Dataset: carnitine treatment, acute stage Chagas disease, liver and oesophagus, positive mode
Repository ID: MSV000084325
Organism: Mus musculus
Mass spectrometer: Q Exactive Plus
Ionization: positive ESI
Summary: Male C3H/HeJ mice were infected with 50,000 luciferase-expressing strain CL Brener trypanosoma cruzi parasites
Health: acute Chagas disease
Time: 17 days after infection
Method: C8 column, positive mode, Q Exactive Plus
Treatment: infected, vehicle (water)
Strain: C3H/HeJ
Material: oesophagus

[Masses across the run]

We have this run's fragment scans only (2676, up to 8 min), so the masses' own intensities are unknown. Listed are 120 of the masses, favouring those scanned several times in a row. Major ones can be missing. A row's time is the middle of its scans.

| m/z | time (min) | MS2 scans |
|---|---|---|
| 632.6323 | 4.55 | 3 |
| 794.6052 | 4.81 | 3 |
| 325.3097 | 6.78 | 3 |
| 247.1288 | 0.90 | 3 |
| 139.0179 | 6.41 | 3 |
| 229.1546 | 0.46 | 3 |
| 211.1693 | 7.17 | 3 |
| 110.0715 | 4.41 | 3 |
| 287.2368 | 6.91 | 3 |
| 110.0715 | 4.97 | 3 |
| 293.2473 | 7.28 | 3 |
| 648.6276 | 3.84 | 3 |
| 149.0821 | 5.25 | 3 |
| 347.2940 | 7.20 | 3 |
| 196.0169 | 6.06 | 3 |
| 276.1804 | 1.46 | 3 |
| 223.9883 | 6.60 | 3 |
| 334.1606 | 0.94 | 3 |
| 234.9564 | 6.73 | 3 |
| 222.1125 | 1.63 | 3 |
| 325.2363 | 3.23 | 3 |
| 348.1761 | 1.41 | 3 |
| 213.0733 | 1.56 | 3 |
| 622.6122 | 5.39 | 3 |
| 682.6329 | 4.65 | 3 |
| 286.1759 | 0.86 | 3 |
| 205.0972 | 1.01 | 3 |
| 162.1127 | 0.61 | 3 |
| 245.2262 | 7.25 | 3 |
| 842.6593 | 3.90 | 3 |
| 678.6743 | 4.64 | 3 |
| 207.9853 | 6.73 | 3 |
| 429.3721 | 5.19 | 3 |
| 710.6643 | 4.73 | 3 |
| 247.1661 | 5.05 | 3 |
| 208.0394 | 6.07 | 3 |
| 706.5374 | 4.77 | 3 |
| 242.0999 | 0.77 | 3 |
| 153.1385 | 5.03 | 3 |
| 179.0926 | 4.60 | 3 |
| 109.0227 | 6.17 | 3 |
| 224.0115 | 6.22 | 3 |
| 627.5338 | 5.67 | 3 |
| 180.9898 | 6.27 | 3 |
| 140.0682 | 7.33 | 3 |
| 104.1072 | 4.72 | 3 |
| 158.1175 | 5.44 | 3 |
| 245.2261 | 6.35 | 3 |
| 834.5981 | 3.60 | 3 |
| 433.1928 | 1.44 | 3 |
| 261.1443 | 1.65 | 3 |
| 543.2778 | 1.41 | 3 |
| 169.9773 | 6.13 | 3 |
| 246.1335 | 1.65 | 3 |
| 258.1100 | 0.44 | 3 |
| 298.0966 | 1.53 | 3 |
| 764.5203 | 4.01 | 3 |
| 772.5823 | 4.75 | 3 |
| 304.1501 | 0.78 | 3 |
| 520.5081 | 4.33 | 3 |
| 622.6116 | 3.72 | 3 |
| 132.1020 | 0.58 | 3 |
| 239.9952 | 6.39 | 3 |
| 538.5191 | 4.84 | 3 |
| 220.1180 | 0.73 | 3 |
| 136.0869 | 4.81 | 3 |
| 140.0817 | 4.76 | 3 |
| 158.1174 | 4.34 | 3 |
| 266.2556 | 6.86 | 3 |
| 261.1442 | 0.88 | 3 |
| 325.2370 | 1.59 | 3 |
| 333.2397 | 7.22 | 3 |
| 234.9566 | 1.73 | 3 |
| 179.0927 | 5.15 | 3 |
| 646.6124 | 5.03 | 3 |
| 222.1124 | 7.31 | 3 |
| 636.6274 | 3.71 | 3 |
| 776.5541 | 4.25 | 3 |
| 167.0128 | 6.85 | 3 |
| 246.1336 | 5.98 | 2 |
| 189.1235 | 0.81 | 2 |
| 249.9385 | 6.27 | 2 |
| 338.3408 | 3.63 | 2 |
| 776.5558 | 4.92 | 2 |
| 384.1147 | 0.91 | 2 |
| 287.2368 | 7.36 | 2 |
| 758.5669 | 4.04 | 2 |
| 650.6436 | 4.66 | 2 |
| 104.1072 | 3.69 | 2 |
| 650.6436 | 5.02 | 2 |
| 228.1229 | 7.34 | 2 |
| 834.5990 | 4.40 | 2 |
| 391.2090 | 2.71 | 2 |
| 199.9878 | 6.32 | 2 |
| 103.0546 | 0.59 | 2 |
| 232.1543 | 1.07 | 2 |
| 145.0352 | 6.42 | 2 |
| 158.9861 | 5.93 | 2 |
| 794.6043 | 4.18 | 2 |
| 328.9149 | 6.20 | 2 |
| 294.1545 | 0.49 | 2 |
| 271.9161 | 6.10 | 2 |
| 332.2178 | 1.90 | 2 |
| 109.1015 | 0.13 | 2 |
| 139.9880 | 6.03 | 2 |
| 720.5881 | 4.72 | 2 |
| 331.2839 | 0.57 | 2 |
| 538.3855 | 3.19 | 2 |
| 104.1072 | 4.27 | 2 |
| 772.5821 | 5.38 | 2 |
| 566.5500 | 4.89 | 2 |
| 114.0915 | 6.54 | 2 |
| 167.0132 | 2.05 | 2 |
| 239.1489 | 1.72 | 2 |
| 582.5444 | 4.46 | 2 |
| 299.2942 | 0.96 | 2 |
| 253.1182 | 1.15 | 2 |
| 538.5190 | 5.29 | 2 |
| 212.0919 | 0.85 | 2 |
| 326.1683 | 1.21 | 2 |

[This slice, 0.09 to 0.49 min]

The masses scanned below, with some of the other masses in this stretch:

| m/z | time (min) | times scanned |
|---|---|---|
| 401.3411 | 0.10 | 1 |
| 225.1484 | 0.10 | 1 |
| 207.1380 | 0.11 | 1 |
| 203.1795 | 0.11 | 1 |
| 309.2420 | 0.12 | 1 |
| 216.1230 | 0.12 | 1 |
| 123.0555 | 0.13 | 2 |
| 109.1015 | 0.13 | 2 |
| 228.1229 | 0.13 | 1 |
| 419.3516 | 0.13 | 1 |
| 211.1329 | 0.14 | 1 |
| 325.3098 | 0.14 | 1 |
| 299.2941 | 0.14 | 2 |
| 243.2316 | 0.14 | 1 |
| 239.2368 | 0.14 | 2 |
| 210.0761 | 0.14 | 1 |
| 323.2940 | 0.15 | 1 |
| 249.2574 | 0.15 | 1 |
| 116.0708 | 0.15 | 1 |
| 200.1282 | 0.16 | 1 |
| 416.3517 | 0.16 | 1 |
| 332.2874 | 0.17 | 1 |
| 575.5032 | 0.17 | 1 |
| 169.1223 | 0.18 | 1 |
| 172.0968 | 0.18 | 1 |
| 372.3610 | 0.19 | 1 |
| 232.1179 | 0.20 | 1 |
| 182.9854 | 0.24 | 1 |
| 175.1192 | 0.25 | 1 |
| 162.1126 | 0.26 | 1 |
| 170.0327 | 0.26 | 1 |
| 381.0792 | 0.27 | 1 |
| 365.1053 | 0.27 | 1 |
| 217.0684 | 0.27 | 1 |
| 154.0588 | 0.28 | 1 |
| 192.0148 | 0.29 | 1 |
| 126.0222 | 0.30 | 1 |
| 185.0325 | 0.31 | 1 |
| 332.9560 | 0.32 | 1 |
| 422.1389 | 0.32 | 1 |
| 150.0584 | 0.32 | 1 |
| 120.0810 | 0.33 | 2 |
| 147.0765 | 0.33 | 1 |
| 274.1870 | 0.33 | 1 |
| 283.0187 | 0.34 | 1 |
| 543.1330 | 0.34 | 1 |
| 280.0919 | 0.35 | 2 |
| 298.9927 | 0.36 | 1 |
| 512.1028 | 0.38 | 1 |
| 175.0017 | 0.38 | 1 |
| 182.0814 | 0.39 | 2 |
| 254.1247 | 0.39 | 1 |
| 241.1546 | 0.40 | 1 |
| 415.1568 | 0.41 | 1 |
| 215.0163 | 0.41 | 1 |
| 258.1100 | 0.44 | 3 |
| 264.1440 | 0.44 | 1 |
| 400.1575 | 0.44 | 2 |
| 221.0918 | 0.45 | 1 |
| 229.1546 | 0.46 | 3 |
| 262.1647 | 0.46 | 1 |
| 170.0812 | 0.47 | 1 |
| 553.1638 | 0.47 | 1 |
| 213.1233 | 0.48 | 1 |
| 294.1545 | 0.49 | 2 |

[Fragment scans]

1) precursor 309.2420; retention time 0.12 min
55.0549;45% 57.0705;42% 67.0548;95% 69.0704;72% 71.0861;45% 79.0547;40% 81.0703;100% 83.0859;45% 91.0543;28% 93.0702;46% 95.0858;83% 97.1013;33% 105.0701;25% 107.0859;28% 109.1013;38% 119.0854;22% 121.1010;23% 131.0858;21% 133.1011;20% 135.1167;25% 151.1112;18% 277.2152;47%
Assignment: A weak lead: FA 18:3;O methyl ester, C19H32O3, [M+H]+.
Peak assignments: 55.0549: C4H7+ | 57.0705: C4H9+ | 67.0548: C5H7+ | 69.0704: C5H9+ | 71.0861: C5H11+ | 79.0547: C6H7+ | 81.0703: C6H9+ | 83.0859: C6H11+ | 91.0543: C7H7+ | 93.0702: C7H9+ | 95.0858: C7H11+ | 97.1013: C7H13+ | 105.0701: C8H9+ | 107.0859: C8H11+ | 109.1013: C8H13+ | 119.0854: C9H11+ | 121.1010: C9H13+ | 131.0858: C10H11+ | 133.1011: C10H13+ | 135.1167: C10H15+ | 151.1112: C10H15O+

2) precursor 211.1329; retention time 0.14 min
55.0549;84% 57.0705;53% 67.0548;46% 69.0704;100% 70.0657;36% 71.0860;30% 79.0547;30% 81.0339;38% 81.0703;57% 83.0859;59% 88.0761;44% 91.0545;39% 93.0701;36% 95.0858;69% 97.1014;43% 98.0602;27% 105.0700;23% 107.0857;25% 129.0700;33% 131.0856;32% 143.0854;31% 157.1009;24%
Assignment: Mass differences fit 3 H2O to 157.1009. By mass alone: 107.0857 C8H11+, 105.0700 C8H9+, 97.1014 C7H13+, 95.0858 C7H11+, 93.0701 C7H9+, 91.0545 C7H7+, 88.0761 C4H10NO+, 83.0859 C6H11+, 81.0703 C6H9+, 81.0339 C5H5O+, 79.0547 C6H7+, 71.0860 C5H11+, 69.0704 C5H9+, 67.0548 C5H7+, 57.0705 C4H9+, 55.0549 C4H7+. Possible markers: 91.0545 (benzyl or tropylium). No confident formula. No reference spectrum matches.

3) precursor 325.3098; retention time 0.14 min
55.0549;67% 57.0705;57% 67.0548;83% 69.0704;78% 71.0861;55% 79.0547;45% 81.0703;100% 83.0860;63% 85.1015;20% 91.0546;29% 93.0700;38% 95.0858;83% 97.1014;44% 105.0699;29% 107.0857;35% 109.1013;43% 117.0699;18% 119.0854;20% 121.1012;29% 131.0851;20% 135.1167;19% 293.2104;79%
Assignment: The ion is C21H41O2+.
Peak assignments: 55.0549: C4H7+ | 57.0705: C4H9+ | 67.0548: C5H7+ | 69.0704: C5H9+ | 71.0861: C5H11+ | 79.0547: C6H7+ | 81.0703: C6H9+ | 83.0860: C6H11+ | 85.1015: C6H13+ | 91.0546: C7H7+ | 93.0700: C7H9+ | 95.0858: C7H11+ | 97.1014: C7H13+ | 105.0699: C8H9+ | 107.0857: C8H11+ | 109.1013: C8H13+ | 119.0854: C9H11+ | 121.1012: C9H13+ | 135.1167: C10H15+

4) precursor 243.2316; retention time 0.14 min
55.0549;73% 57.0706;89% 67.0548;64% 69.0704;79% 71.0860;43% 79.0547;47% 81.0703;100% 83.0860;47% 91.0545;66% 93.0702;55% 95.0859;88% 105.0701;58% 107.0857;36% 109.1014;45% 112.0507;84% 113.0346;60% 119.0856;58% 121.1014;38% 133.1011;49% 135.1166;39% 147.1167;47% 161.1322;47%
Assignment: By mass alone: 83.0860 C6H11+, 71.0860 C5H11+, 69.0704 C5H9+, 57.0706 C4H9+, 55.0549 C4H7+. No confident formula. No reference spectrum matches.

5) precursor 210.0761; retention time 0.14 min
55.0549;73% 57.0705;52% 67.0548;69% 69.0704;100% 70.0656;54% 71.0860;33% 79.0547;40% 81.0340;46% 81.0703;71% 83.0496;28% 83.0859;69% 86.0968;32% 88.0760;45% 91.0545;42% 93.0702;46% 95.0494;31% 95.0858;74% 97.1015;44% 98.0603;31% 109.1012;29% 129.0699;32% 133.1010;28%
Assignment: Tentative composition C10H12NO4+. This spectrum alone may not be enough to confirm it.
Peak assignments: 55.0549: C4H7+ | 57.0705: C4H9+ | 67.0548: C5H7+ | 69.0704: C5H9+ | 70.0656: C4H8N+ | 79.0547: C6H7+ | 81.0340: C5H5O+ | 81.0703: C6H9+ | 83.0496: C5H7O+ | 91.0545: C7H7+ | 93.0702: C7H9+ | 95.0494: C6H7O+ | 95.0858: C7H11+ | 98.0603: C5H8NO+

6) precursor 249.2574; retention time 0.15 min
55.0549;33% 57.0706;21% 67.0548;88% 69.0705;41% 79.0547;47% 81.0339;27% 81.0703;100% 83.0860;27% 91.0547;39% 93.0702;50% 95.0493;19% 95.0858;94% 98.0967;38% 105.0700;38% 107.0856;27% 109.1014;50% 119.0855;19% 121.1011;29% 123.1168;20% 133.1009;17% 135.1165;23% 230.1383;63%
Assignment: By mass alone: 135.1165 C10H15+, 123.1168 C9H15+, 121.1011 C9H13+, 109.1014 C8H13+, 107.0856 C8H11+, 95.0858 C7H11+, 93.0702 C7H9+, 83.0860 C6H11+, 81.0703 C6H9+, 79.0547 C6H7+, 69.0705 C5H9+, 67.0548 C5H7+, 57.0706 C4H9+, 55.0549 C4H7+. No confident formula. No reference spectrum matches.

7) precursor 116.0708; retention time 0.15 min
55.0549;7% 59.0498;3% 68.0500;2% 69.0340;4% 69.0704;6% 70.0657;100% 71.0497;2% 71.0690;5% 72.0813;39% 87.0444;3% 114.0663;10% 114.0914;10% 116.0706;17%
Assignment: Tentatively Proline, O=C(O)C1CCCN1 (C5H9NO2, [M+H]+).
Candidates for C5H9NO2 [M+H]+, with the chance of each: Proline, O=C(O)C1CCCN1 (68%) | 2-imino-3-methylbutanoic acid, CC(C)C(=N)C(=O)O (4%) | 2-(prop-1-enylamino)acetic acid, CC=CNCC(=O)O (3%) | other (25%)
Peak assignments: 55.0549: C4H7+ (CH3NO2 lost) | 69.0340: C4H5O+ (CH5NO lost) | 70.0657: C4H8N+ (CH2O2 lost) | 72.0813: C4H10N+ (CO2 lost) | 116.0706: precursor

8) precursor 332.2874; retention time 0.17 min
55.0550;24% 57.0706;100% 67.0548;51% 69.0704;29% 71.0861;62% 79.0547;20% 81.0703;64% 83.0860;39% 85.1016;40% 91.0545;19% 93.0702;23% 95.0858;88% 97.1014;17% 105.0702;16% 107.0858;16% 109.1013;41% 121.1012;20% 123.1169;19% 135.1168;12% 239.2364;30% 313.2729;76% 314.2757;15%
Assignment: Tentative composition C19H39O4+. The selected precursor is its M+1 isotope peak.

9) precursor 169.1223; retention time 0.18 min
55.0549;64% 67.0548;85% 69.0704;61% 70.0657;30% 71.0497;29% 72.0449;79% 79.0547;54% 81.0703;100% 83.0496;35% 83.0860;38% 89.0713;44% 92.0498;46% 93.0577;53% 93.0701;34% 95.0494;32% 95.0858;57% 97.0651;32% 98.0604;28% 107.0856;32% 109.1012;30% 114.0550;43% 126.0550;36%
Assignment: Mass differences fit C2H4O2 to 109.1012. By mass alone: 109.1012 C8H13+, 107.0856 C8H11+, 98.0604 C5H8NO+, 97.0651 C6H9O+, 95.0858 C7H11+, 95.0494 C6H7O+, 93.0701 C7H9+, 83.0860 C6H11+, 83.0496 C5H7O+, 81.0703 C6H9+, 79.0547 C6H7+, 71.0497 C4H7O+, 69.0704 C5H9+, 67.0548 C5H7+, 55.0549 C4H7+. No confident formula. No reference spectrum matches.

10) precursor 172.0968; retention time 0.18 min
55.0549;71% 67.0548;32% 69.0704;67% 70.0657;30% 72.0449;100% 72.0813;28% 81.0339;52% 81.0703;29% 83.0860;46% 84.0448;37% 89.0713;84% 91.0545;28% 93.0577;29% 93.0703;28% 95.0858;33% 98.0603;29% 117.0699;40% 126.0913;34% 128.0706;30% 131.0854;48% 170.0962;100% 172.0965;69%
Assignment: Likely formula C8H13NO3 ([M+H]+, ion C8H14NO3+).
Peak assignments: 55.0549: C4H7+ | 67.0548: C5H7+ | 69.0704: C5H9+ | 70.0657: C4H8N+ | 72.0449: C3H6NO+ | 72.0813: C4H10N+ | 81.0339: C5H5O+ (C3H9NO2 lost) | 81.0703: C6H9+ (C2H5NO3 lost) | 83.0860: C6H11+ (C2H3NO3 lost) | 84.0448: C4H6NO+ (C4H8O2 lost) | 91.0545: C7H7+ | 93.0577: C6H7N+• | 93.0703: C7H9+ (CH5NO3 lost) | 95.0858: C7H11+ (CH3NO3 lost) | 98.0603: C5H8NO+ (C3H6O2 lost) | 126.0913: C7H12NO+ (CH2O2 lost) | 128.0706: C6H10NO2+ (C2H4O lost) | 172.0965: precursor

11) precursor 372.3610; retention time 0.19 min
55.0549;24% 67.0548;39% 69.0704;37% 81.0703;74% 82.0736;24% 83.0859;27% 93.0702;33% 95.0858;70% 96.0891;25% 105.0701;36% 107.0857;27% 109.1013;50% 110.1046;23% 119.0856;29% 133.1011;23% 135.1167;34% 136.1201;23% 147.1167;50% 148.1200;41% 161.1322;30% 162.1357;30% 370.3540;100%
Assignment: By mass alone: 161.1322 C12H17+, 147.1167 C11H15+, 135.1167 C10H15+, 133.1011 C10H13+, 119.0856 C9H11+, 109.1013 C8H13+, 107.0857 C8H11+, 105.0701 C8H9+, 95.0858 C7H11+, 93.0702 C7H9+, 83.0859 C6H11+, 81.0703 C6H9+, 69.0704 C5H9+, 67.0548 C5H7+, 55.0549 C4H7+. No confident formula. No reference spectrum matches.

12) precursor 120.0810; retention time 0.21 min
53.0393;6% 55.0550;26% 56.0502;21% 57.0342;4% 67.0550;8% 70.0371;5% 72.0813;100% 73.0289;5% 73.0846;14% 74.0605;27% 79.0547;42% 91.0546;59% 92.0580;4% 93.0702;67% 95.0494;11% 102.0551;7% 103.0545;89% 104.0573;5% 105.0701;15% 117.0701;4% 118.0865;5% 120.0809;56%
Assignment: The ion is C8H10N+.
Peak assignments: 53.0393: C4H5+ (C4H5N lost) | 55.0550: C4H7+ (C4H3N lost) | 56.0502: C3H6N+ (C5H4 lost) | 67.0550: C5H7+ (C3H3N lost) | 79.0547: C6H7+ (C2H3N lost) | 91.0546: C7H7+ (CH3N lost) | 93.0702: C7H9+ (HCN lost) | 103.0545: C8H7+ (NH3 lost) | 120.0809: precursor

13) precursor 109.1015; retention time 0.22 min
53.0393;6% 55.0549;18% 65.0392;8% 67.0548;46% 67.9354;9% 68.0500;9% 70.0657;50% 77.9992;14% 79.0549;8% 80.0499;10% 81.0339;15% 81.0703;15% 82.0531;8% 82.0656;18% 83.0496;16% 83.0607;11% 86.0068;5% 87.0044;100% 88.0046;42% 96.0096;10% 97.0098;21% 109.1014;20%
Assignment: Mass differences fit C2H4 to 81.0703, C3H6 to 67.0548. By mass alone: 81.0703 C6H9+, 79.0549 C6H7+, 67.0548 C5H7+, 65.0392 C5H5+, 55.0549 C4H7+, 53.0393 C4H5+. No confident formula. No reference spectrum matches.

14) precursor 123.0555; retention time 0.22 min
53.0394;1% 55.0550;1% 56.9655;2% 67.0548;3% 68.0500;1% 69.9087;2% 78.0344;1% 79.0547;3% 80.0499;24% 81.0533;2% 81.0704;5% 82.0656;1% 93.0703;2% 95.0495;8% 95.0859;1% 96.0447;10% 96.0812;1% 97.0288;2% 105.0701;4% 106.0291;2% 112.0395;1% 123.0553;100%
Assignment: [M+H]+ of C6H6N2O; a weak lead is Nicotinamide, NC(=O)c1cccnc1 or something close to it.
Candidates for C6H6N2O [M+H]+, with the chance of each: Nicotinamide, NC(=O)c1cccnc1 (43%) | other (57%)
Peak assignments: 53.0394: C4H5+ (C2H2N2O lost) | 67.0548: C5H7+ (CN2O lost) | 68.0500: C4H6N+ (C2HNO lost) | 78.0344: C5H4N+ (CH3NO lost) | 80.0499: C5H6N+ (HNCO lost) | 96.0447: C5H6NO+ (HCN lost) | 106.0291: C6H4NO+ (NH3 lost) | 123.0553: precursor

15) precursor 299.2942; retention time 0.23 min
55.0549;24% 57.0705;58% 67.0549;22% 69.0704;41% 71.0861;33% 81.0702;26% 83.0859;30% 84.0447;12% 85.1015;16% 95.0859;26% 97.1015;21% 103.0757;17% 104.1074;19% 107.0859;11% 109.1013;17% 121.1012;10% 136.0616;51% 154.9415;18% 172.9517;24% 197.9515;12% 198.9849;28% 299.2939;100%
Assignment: By mass alone: 103.0757 C5H11O2+, 97.1015 C7H13+, 95.0859 C7H11+, 85.1015 C6H13+, 84.0447 C4H6NO+, 83.0859 C6H11+, 81.0702 C6H9+, 71.0861 C5H11+, 69.0704 C5H9+, 67.0549 C5H7+, 57.0705 C4H9+, 55.0549 C4H7+. Possible markers: 84.0447 (glutamate or glutamine fragment). No confident formula. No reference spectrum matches.

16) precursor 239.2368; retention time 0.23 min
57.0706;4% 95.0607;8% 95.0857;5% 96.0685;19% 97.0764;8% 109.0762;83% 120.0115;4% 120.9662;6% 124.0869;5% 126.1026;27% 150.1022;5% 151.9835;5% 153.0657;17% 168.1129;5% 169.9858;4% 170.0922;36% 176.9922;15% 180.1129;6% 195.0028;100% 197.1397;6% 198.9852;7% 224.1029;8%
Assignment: The ion is C16H31O+. This scan alone may not settle the call. Some main peaks are unassigned, so the spectrum may be mixed.

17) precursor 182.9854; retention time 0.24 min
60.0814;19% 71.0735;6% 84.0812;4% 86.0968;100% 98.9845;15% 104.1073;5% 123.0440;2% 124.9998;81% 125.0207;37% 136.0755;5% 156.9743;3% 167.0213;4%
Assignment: Probably not a sample metabolite as such: iron adduct ion, FeC5H7N2O2+. This scan alone may not settle the call.

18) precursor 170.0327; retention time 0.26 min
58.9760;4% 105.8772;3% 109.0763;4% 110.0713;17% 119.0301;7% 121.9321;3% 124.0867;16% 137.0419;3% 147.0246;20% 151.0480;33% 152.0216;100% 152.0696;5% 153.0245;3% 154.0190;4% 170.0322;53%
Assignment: Tentative composition C4H9KN3O2+. This ion alone may not settle the call.
Peak assignments: 152.0216: C4H7KN3O+ (H2O lost) | 170.0322: precursor

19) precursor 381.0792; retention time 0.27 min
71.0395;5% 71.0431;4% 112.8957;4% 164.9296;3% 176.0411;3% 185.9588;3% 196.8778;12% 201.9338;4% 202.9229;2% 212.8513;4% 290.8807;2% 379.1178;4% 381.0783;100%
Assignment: Likely inorganic or metal-containing ion.

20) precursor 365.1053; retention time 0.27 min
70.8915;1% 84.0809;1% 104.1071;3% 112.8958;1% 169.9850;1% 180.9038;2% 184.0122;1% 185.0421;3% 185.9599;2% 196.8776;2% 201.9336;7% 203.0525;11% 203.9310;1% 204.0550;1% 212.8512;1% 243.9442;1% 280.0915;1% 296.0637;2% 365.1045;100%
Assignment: Likely formula C12H22O11 ([M+Na]+, ion C12H22NaO11+).

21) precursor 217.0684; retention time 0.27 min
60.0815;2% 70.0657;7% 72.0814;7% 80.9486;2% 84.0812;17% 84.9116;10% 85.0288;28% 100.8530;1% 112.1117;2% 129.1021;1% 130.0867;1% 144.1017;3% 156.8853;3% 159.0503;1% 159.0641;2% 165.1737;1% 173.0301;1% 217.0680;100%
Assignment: By mass alone: 70.0657 C4H8N+. Possible markers: 70.0657 (proline immonium). No confident formula. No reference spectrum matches.

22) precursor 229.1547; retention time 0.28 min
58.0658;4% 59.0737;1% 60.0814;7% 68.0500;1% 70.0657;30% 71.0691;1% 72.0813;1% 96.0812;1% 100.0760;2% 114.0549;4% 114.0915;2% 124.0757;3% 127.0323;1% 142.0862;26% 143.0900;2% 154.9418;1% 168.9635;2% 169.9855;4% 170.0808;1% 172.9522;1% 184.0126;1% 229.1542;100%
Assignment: Tentatively Tmap, CC(C(=O)N1CCCC1C(=O)[O-])[N+](C)(C)C (C11H21N2O3, [M]+).
Candidates for C11H20N2O3 [M]+, with the chance of each: Tmap, CC(C(=O)N1CCCC1C(=O)[O-])[N+](C)(C)C (69%) | other (31%)
Peak assignments: 58.0658: C3H8N+ | 60.0814: C3H10N+ | 70.0657: C4H8N+ | 100.0760: C5H10NO+ | 114.0549: C5H8NO2+ | 114.0915: C6H12NO+ | 124.0757: C7H10NO+ | 142.0862: C7H12NO2+ (C4H9NO lost) | 170.0808: C8H12NO3+ (C3H9N lost) | 229.1542: precursor

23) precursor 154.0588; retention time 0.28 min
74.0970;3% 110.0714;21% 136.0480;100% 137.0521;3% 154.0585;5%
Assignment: Likely Creatine, CN(CC(=O)O)C(=N)N (C4H9N3O2, [M+Na]+). Likely class: Carboxylic acids and derivatives. This ion alone may not settle the call.
Peak assignments: 136.0480: C4H7N3NaO+ (H2O lost) | 154.0585: precursor

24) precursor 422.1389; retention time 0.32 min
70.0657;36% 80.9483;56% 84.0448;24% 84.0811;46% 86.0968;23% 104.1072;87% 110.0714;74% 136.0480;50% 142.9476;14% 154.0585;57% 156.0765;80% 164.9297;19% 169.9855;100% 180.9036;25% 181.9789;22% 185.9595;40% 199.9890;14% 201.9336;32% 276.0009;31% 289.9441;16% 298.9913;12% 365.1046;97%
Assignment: By mass alone: 156.0765 C6H10N3O2+, 110.0714 C5H8N3+, 104.1072 C5H14NO+, 86.0968 C5H12N+, 84.0811 C5H10N+, 84.0448 C4H6NO+, 70.0657 C4H8N+. Possible markers: 110.0714 (histidine immonium), 104.1072 (choline), 86.0968 (leucine or isoleucine immonium). No confident formula. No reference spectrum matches.

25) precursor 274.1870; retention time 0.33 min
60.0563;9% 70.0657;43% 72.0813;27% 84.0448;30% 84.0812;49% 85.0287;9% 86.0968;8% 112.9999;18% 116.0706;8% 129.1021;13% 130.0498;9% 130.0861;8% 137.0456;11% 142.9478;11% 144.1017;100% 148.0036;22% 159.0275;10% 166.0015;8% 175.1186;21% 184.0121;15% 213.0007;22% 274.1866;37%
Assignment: Tentative composition C11H24N5O3+.
Peak assignments: 70.0657: C4H8N+ | 72.0813: C4H10N+ | 84.0448: C4H6NO+ | 84.0812: C5H10N+ | 85.0287: C4H5O2+ | 86.0968: C5H12N+ | 116.0706: C5H10NO2+ | 129.1021: C6H13N2O+ | 130.0498: C5H8NO3+ | 130.0861: C6H12NO2+ | 137.0456: C5H5N4O+ | 144.1017: C7H14NO2+ | 175.1186: C6H15N4O2+ (C5H9NO lost) | 274.1866: precursor

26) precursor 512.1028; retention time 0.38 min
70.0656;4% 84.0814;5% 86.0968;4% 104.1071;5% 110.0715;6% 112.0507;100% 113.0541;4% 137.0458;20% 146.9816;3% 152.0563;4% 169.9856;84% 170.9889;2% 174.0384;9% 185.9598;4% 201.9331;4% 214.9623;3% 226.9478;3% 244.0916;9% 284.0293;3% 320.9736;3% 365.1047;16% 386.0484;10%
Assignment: By mass alone: 112.0507 C4H6N3O+, 104.1071 C5H14NO+, 84.0814 C5H10N+. No confident formula. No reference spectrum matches.

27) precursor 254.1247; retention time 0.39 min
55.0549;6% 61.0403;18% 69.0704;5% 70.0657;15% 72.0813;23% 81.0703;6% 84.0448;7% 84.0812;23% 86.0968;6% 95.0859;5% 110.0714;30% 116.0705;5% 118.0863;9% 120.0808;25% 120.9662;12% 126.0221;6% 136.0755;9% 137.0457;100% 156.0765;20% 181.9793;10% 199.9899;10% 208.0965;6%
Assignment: Tentatively Didanosine, O=c1nc[nH]c2c1ncn2C1CCC(CO)O1 (C10H12N4O3, [M+NH4]+).
Candidates for C10H12N4O3 [M+NH4]+, with the chance of each: Didanosine, O=c1nc[nH]c2c1ncn2C1CCC(CO)O1 (63%) | other (37%)
Peak assignments: 55.0549: C4H7+ | 69.0704: C5H9+ | 70.0657: C4H8N+ | 72.0813: C4H10N+ | 81.0703: C6H9+ | 84.0448: C4H6NO+ | 84.0812: C5H10N+ | 86.0968: C5H12N+ | 95.0859: C7H11+ | 110.0714: C5H8N3+ | 116.0705: C5H10NO2+ | 118.0863: C5H12NO2+ | 120.0808: C8H10N+ | 136.0755: C8H10NO+ | 137.0457: C5H5N4O+ | 156.0765: C6H10N3O2+ (C4H6N2O lost)

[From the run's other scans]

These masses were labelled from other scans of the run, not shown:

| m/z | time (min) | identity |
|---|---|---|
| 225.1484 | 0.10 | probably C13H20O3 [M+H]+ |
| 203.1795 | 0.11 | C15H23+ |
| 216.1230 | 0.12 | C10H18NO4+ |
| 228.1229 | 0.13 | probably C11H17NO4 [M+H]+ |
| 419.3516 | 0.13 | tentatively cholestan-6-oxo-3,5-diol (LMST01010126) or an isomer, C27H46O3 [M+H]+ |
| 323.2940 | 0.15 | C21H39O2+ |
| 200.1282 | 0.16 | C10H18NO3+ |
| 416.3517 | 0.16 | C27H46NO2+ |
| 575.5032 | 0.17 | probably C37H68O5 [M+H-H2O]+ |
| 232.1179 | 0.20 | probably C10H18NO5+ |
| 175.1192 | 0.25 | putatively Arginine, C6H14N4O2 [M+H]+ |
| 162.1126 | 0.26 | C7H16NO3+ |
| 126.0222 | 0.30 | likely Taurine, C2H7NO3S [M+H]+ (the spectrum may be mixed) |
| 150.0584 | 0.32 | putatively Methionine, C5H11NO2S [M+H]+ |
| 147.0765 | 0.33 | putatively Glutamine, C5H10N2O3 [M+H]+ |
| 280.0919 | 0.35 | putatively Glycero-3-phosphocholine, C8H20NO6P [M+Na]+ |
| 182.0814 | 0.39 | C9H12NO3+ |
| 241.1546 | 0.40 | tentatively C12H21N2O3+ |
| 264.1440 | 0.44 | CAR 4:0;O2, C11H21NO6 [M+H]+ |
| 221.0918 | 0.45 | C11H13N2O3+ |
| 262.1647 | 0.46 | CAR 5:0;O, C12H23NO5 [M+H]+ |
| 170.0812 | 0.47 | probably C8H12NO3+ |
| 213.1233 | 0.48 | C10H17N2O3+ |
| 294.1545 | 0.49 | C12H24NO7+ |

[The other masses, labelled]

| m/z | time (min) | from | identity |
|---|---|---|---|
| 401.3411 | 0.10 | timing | probably [M+H-H2O]+ of the molecule that gives 419.3516 (tentatively cholestan-6-oxo-3,5-diol (LMST01010126) or an isomer) |
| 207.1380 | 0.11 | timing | probably [M+H-H2O]+ of the molecule that gives 225.1484 (C13H20O3) |
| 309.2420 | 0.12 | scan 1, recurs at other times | tentatively FA 18:3;O methyl ester, C19H32O3 [M+H]+ (perhaps background, or a peak's tail) |
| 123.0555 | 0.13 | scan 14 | tentatively Nicotinamide or an isomer, C6H6N2O [M+H]+ |
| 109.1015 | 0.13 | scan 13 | unlabelled |
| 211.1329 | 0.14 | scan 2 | unlabelled |
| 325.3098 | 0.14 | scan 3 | C21H41O2+ |
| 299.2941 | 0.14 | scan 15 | unlabelled |
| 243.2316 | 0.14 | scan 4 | unlabelled |
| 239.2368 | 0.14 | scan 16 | probably C16H31O+ (the spectrum may be mixed) |
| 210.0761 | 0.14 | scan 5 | tentatively C10H12NO4+ |
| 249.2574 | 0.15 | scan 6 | unlabelled |
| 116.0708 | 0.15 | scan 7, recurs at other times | tentatively Proline, C5H9NO2 [M+H]+ (perhaps background, or a peak's tail) |
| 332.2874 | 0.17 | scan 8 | perhaps an isotope peak of C19H39O4+ |
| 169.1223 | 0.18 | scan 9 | unlabelled |
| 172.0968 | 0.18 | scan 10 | probably C8H13NO3 [M+H]+ |
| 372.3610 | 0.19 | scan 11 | unlabelled |
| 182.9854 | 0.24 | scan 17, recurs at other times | probably an iron adduct ion (perhaps background, or a peak's tail) |
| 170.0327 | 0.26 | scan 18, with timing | probably [M+K]+ of the molecule that gives 154.0588 (likely Creatine) |
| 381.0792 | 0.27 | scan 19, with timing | probably [M+K]+ of the molecule that gives 365.1053 (C12H22O11) |
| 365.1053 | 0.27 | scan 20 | probably C12H22O11 [M+Na]+ |
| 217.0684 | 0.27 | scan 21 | unlabelled |
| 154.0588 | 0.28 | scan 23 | likely Creatine, C4H9N3O2 [M+Na]+ |
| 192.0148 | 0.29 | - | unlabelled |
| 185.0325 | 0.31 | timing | probably [M+K]+ of the molecule that gives 147.0765 (putatively Glutamine) |
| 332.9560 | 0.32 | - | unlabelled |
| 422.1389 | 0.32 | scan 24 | unlabelled |
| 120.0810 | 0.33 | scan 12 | C8H10N+ |
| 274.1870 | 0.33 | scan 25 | tentatively C11H24N5O3+ |
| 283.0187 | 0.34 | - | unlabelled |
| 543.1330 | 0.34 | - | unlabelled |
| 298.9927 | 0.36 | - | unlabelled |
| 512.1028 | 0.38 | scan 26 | unlabelled |
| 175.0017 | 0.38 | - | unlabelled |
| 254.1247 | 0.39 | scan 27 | tentatively Didanosine, C10H12N4O3 [M+NH4]+ |
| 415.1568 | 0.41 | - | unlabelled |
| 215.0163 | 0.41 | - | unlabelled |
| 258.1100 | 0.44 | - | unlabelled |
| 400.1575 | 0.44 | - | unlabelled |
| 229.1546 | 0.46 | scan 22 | tentatively Tmap, C11H21N2O3 [M]+ |
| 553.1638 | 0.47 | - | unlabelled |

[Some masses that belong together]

- At 0.10 min, 2 masses probably come from one molecule, C13H20O3: 225.1484 [M+H]+ and 207.1380 [M+H-H2O]+.
- At 0.13 min, 2 masses probably come from one molecule, tentatively cholestan-6-oxo-3,5-diol (LMST01010126) or an isomer (C27H46O3): 419.3516 [M+H]+ and 401.3411 [M+H-H2O]+.
- At 0.27 min, 2 masses probably come from one molecule, C12H22O11: 365.1053 [M+Na]+ and 381.0792 [M+K]+.
- At 0.28 min, 2 masses probably come from one molecule, likely Creatine (C4H9N3O2): 154.0588 [M+Na]+ and 170.0327 [M+K]+.
- At 0.33 min, 2 masses probably come from one molecule, putatively Glutamine (C5H10N2O3): 147.0765 [M+H]+ and 185.0325 [M+K]+.